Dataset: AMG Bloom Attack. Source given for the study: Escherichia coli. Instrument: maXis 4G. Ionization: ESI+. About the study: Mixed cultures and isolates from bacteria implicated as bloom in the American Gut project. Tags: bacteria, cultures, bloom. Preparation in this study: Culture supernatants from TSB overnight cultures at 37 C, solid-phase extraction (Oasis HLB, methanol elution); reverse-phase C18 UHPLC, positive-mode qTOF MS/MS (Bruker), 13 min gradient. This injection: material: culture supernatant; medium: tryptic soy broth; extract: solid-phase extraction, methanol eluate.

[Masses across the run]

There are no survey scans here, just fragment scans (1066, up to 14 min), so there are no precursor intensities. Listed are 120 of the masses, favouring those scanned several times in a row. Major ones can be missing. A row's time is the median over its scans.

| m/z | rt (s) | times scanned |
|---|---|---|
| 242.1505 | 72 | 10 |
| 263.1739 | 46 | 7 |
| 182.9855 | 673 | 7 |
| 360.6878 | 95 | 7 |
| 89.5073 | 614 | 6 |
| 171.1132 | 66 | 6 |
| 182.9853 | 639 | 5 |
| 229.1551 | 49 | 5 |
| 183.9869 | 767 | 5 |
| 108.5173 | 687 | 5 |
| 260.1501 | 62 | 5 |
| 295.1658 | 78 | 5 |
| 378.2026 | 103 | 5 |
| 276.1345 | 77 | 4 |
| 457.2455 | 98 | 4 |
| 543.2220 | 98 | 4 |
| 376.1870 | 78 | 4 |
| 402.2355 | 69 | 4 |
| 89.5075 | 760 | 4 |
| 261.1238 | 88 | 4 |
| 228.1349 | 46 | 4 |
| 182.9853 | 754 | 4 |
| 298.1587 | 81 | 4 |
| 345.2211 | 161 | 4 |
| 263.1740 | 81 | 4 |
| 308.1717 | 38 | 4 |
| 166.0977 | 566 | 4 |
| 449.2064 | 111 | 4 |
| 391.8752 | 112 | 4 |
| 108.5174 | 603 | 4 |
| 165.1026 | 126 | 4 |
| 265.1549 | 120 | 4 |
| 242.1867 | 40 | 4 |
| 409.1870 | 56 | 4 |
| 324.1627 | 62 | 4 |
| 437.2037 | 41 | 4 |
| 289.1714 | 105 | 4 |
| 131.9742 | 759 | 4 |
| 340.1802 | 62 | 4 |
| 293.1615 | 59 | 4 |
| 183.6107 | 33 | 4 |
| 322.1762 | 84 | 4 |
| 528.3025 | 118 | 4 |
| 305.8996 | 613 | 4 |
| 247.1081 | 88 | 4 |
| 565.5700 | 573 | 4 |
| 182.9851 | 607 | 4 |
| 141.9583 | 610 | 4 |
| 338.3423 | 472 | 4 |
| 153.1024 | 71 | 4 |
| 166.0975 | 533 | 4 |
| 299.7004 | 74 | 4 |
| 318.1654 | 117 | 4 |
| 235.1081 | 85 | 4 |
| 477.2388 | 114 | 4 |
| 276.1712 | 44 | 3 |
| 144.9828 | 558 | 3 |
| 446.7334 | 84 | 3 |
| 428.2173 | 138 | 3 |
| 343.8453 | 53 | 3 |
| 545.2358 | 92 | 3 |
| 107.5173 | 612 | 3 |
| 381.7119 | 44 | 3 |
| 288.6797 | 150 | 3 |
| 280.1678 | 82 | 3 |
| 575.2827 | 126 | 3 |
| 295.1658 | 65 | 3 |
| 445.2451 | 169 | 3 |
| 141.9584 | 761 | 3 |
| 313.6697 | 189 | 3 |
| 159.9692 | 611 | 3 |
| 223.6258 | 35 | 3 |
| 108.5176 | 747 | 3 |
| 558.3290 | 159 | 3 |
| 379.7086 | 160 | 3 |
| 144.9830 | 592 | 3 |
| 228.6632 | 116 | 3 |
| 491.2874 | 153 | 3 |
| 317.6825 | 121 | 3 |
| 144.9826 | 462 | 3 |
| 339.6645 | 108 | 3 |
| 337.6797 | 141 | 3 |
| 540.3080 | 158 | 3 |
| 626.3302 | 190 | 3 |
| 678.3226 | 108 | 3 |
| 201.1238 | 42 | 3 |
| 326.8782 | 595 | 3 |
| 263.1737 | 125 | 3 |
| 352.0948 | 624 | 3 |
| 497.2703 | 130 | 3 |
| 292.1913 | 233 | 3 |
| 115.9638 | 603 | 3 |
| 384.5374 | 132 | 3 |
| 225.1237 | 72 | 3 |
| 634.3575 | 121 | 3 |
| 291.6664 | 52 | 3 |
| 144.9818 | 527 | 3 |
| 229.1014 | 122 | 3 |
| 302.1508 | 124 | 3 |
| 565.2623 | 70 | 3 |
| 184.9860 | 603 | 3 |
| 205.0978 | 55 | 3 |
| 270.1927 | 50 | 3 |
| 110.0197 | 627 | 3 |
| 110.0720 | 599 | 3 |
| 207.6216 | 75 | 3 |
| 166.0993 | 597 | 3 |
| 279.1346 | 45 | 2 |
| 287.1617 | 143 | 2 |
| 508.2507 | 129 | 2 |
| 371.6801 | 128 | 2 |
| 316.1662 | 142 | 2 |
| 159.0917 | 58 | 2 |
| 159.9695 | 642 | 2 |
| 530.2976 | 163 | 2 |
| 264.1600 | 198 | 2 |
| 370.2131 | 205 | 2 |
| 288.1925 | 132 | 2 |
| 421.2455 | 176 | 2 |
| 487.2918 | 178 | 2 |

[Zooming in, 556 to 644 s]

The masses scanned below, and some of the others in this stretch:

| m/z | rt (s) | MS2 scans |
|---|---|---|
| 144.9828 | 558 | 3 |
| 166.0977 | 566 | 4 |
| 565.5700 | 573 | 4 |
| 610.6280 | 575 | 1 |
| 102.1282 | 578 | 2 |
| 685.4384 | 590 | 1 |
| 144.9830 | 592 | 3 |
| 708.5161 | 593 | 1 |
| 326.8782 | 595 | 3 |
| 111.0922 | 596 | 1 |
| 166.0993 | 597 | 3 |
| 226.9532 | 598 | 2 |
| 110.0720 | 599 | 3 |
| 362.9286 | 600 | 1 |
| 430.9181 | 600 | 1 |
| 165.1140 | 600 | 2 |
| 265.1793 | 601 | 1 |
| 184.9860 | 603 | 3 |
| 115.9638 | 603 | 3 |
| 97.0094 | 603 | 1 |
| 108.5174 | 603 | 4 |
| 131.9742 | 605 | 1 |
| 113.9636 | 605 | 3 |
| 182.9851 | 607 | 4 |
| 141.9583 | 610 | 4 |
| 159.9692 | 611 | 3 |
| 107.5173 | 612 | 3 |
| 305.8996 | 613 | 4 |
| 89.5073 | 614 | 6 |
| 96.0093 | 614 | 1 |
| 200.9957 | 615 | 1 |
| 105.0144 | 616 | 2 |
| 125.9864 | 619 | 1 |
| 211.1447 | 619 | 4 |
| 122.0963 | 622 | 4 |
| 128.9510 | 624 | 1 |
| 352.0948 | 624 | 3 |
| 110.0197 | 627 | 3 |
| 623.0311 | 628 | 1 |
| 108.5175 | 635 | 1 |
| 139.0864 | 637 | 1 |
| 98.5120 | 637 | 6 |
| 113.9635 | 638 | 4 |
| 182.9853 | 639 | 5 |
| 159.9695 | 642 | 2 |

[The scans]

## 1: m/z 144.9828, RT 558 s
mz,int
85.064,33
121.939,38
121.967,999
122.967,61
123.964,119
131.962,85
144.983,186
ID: Reads as inorganic or metal-containing ion. Estimated probability 0.80.

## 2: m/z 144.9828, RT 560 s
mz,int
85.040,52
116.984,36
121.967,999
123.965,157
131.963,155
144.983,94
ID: Reads as inorganic or metal-containing ion. A better scan would help confirm this. Estimated probability 0.77.

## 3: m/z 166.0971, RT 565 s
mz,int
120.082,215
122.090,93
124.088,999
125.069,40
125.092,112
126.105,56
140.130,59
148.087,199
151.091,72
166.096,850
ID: C8H12N3O+; most likely C8H11N3O as [M+H]+. No structure assigned.

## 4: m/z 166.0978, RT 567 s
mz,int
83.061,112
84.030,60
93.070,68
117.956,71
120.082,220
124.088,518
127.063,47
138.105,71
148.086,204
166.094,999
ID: Losses from the precursor: H2O to 148.086, C2H2O to 124.088. Tentative formulas, best first: C8H12N3O+ 0.84. If right, neutral C8H11N3O, [M+H]+. Under C8H12N3O+: peaks explained: 148.086 C8H10N3+, 93.070 C7H9+, 83.061 C4H7N2+. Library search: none.

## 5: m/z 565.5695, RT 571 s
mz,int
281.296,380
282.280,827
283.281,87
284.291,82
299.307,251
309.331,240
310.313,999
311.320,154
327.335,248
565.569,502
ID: Composition C36H73N2O2+; not identified further. Estimated probability 1.00.
Peak assignments:
- 281.296 = C18H37N2+
- 282.280 = C18H36NO+
- 284.291 = C18H38NO+
- 299.307 = C18H39N2O+
- 327.335 = C20H43N2O+
- 565.569 = C36H73N2O2+ (precursor)

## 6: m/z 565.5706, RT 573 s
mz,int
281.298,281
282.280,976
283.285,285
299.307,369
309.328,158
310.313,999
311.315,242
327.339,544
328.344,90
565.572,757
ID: [M+H]+ of C36H72N2O2; probably N-[2-(hexadecanoylamino)ethyl]octadecanamide, CCCCCCCCCCCCCCCCCC(=O)NCCNC(=O)CCCCCCCCCCCCCCC or a near isomer. Estimated probability 0.72.
Peak assignments:
- 282.280 = C18H36NO+
- 299.307 = C18H39N2O+
- 309.328 = C20H41N2+
- 310.313 = C20H40NO+
- 327.339 = C20H43N2O+
- 565.572 = C36H73N2O2+ (precursor)

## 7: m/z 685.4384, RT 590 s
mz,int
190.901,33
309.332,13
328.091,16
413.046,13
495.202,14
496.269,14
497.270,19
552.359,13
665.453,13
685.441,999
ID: Tentative composition C42H63NaO4P+. This ion alone may not settle the call.

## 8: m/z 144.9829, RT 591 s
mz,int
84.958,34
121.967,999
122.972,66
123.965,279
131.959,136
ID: Tentative composition C5H2N2NaS+. A better scan would help confirm this. Much of the strong signal is not assigned to this ion.

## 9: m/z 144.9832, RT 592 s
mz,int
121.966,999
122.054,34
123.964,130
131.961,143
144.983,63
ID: Tentative composition C5H2N2NaS+. A better scan would help confirm this. Much of the strong signal is not assigned to this ion.

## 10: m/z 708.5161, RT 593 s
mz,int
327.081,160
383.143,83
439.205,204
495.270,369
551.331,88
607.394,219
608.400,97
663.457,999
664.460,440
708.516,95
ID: Losses from the precursor: C2H7N to 663.457. Tentative formulas, best first: C37H75NO9P+ 0.23. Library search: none.

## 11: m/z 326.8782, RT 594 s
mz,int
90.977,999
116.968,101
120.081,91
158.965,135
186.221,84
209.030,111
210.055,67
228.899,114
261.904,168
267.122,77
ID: Likely salt cluster ion: C2H6O6Cl2Na4K+. A better scan would help confirm this. Estimated probability 0.92.

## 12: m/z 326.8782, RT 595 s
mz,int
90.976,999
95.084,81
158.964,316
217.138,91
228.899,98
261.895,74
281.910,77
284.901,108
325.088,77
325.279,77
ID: Likely salt cluster ion: C2H6O6Cl2Na4K+. Estimated probability 0.95.

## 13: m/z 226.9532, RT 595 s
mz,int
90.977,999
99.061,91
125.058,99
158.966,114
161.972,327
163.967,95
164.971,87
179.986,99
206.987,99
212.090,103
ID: Reads as salt cluster ion. A better scan would help confirm this. Estimated probability 0.95.

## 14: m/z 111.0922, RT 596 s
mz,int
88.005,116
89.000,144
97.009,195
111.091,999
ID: Tentative composition C6H11N2+. A better scan would help confirm this.

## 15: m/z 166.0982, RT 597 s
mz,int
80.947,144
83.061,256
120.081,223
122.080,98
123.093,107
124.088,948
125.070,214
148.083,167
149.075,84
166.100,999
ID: Losses from the precursor: C2H2O to 124.088, HNCO to 123.093. Tentative formulas, best first: C8H12N3O+ 0.75. If right, neutral C8H11N3O, [M+H]+. Under C8H12N3O+: fragment formulas: 125.070 C6H9N2O+, 123.093 C7H11N2+, 83.061 C4H7N2+. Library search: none.

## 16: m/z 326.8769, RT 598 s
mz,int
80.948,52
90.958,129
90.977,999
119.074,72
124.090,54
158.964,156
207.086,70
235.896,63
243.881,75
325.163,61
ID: Likely salt cluster ion: C2H6O6Cl2Na4K+. Estimated probability 0.97.

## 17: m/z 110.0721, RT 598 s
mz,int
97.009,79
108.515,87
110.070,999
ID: Composition C5H8N3+; not identified further. A better scan would help confirm this.

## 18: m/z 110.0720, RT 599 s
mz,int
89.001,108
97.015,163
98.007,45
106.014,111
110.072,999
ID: Tentative composition C5H8N3+. A better scan would help confirm this.

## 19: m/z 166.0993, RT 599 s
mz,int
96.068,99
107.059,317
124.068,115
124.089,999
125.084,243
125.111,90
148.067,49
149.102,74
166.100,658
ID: Losses from the precursor: C2H2O to 124.089. Tentative formulas, best first: C8H12N3O+ 0.11. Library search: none.

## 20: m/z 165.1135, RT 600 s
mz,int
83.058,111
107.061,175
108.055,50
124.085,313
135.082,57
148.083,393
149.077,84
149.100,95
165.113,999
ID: Tentative composition C8H13N4+. A better scan would help confirm this.

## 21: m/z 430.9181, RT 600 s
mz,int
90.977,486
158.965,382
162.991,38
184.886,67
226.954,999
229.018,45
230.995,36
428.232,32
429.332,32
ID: Reads as inorganic or metal-containing ion. Estimated probability 0.80.

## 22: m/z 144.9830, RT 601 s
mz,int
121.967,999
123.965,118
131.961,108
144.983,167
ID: Tentative composition C5H2N2NaS+. A better scan would help confirm this. Much of the strong signal is not assigned to this ion.

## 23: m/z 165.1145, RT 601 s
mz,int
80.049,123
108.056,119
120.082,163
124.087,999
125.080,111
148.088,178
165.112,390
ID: Tentative composition C8H13N4+. A better scan would help confirm this. Estimated probability 0.82.
Peak assignments:
- 80.049 = C5H6N+ loss of C3H7N3
- 108.056 = C5H6N3+ loss of C3H7N
- 124.087 = C6H10N3+ loss of C2H3N
- 165.112 = C8H13N4+ (precursor)

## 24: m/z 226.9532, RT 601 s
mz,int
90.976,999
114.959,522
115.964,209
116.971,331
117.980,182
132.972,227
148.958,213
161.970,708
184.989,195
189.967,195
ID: Reads as salt cluster ion. A better scan would help confirm this. Estimated probability 0.78.

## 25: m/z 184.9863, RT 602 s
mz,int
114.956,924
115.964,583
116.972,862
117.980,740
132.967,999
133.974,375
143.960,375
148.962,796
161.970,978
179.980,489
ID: Reads as inorganic or metal-containing ion. Estimated probability 0.80.

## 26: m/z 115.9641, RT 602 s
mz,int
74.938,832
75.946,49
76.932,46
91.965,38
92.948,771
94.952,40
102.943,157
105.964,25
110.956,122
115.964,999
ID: Reads as inorganic or metal-containing ion. Estimated probability 0.80.

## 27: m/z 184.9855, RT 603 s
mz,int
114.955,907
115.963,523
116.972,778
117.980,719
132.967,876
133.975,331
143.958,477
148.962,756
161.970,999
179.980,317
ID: Reads as inorganic or metal-containing ion. Estimated probability 0.80.

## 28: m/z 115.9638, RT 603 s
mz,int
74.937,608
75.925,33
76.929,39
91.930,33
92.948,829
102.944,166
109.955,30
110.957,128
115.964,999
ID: Reads as inorganic or metal-containing ion. Estimated probability 0.80.

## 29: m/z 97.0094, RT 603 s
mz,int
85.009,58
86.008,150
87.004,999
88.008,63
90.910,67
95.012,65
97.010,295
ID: Tentative composition C2H3F2O2+. Much of the strong signal is not assigned to this ion.

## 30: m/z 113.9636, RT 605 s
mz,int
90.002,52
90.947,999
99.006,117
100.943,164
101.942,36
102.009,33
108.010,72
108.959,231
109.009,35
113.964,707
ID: Reads as inorganic or metal-containing ion. Estimated probability 0.80.

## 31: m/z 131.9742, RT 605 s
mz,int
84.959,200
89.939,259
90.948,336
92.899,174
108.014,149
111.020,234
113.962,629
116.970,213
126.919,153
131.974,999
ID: Reads as inorganic or metal-containing ion. A better scan would help confirm this. Estimated probability 0.78.

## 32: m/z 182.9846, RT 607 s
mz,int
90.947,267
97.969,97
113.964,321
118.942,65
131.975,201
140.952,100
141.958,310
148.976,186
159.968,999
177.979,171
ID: Reads as inorganic or metal-containing ion. Estimated probability 0.80.

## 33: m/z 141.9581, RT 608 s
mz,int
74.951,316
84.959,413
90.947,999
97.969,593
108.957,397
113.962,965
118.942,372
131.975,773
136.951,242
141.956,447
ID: Reads as inorganic or metal-containing ion. Estimated probability 0.80.

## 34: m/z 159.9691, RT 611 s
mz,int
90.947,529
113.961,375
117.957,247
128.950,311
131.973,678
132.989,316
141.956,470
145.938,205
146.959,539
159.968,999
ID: Reads as inorganic or metal-containing ion. Estimated probability 0.80.

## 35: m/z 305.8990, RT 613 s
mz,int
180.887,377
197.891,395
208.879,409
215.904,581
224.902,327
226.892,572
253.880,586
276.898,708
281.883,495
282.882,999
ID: Reads as inorganic or metal-containing ion. A better scan would help confirm this. Estimated probability 0.78.

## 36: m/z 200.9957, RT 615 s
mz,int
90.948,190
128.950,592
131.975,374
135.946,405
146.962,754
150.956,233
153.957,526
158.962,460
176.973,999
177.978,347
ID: Reads as inorganic or metal-containing ion. Estimated probability 0.80.

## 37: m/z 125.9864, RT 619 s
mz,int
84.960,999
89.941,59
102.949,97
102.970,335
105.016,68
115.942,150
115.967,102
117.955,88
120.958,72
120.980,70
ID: Likely calcium adduct ion: CaC3H4NO2+. Estimated probability 0.74.

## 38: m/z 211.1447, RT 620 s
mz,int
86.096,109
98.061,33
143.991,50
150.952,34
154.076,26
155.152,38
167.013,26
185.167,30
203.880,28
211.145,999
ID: Tentative composition C11H19N2O2+.

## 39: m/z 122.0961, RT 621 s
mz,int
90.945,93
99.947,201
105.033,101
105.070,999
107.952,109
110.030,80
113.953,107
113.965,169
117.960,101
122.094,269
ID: Composition C8H12N+; not identified further. Estimated probability 0.96. Class: Benzene and substituted derivatives. A better scan would help confirm this.
Peak assignments:
- 105.070 = C8H9+ loss of NH3

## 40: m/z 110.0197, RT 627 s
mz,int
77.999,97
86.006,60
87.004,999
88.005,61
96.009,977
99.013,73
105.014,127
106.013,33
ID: Reads as inorganic or metal-containing ion. A better scan would help confirm this. Estimated probability 0.90.

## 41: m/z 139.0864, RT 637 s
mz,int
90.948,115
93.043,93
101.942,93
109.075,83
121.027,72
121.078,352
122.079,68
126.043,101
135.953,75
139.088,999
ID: Losses from the precursor: CH2O to 109.075. No confident formula. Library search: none.

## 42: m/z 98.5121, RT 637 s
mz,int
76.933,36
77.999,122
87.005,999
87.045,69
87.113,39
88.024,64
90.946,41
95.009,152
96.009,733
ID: No confident formula. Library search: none.

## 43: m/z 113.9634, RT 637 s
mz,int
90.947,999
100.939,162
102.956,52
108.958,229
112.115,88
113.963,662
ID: Likely iron adduct ion: FeC2H4NO+. A better scan would help confirm this. Estimated probability 0.95.

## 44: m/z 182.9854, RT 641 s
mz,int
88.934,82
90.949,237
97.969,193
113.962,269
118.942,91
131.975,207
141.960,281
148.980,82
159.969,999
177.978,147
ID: Reads as inorganic or metal-containing ion. Estimated probability 0.80.

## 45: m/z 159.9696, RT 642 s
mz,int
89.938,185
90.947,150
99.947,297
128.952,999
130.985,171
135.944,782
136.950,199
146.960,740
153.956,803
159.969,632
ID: Reads as inorganic or metal-containing ion. A better scan would help confirm this. Estimated probability 0.78.

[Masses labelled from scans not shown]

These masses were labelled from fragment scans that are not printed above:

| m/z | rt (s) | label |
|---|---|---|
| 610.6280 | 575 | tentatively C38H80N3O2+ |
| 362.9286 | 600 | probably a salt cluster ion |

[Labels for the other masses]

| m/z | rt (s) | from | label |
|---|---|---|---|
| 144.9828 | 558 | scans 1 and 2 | probably an inorganic or metal-containing ion |
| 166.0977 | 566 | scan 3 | probably C8H11N3O [M+H]+ |
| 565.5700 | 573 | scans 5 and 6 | likely N-[2-(hexadecanoylamino)ethyl]octadecanamide or an isomer, C36H72N2O2 [M+H]+, usually a lab contaminant |
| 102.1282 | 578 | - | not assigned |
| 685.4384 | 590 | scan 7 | tentatively C42H63NaO4P+ |
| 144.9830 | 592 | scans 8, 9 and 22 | tentatively C5H2N2NaS+ (the spectrum may be mixed) |
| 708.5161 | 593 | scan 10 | not assigned |
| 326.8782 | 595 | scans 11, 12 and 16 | probably a salt cluster ion |
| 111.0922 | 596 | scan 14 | tentatively C6H11N2+ |
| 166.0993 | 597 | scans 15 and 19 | not assigned |
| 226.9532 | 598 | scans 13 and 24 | probably a salt cluster ion |
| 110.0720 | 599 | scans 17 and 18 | probably C5H8N3+ |
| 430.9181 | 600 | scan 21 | probably an inorganic or metal-containing ion |
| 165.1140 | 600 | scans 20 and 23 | tentatively C8H13N4+ |
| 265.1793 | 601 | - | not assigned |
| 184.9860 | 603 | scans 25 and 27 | probably an inorganic or metal-containing ion |
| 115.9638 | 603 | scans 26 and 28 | probably an inorganic or metal-containing ion |
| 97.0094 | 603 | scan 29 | tentatively C2H3F2O2+ (the spectrum may be mixed) |
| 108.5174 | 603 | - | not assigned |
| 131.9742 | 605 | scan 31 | probably an inorganic or metal-containing ion |
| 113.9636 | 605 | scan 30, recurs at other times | probably an inorganic or metal-containing ion (perhaps background, or a peak's tail) |
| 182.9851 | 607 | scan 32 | probably an inorganic or metal-containing ion |
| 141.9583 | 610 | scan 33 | probably an inorganic or metal-containing ion |
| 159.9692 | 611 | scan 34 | probably an inorganic or metal-containing ion |
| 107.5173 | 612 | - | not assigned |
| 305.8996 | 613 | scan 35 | probably an inorganic or metal-containing ion |
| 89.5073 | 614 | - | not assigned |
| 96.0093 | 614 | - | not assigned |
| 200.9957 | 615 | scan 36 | probably an inorganic or metal-containing ion |
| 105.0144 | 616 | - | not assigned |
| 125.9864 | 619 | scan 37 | probably a calcium adduct ion |
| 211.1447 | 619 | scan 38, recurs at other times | tentatively C11H19N2O2+ (perhaps background, or a peak's tail) |
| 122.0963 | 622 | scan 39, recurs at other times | probably C8H12N+ (perhaps background, or a peak's tail) |
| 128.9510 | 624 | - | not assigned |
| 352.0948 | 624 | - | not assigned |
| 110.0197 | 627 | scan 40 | probably an inorganic or metal-containing ion |
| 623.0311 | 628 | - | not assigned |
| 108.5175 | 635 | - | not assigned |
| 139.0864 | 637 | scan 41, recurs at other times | not assigned (perhaps background, or a peak's tail) |
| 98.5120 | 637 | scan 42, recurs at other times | not assigned (perhaps background, or a peak's tail) |
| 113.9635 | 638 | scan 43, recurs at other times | probably an iron adduct ion (perhaps background, or a peak's tail) |
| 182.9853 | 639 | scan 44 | probably an inorganic or metal-containing ion |
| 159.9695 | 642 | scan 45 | probably an inorganic or metal-containing ion |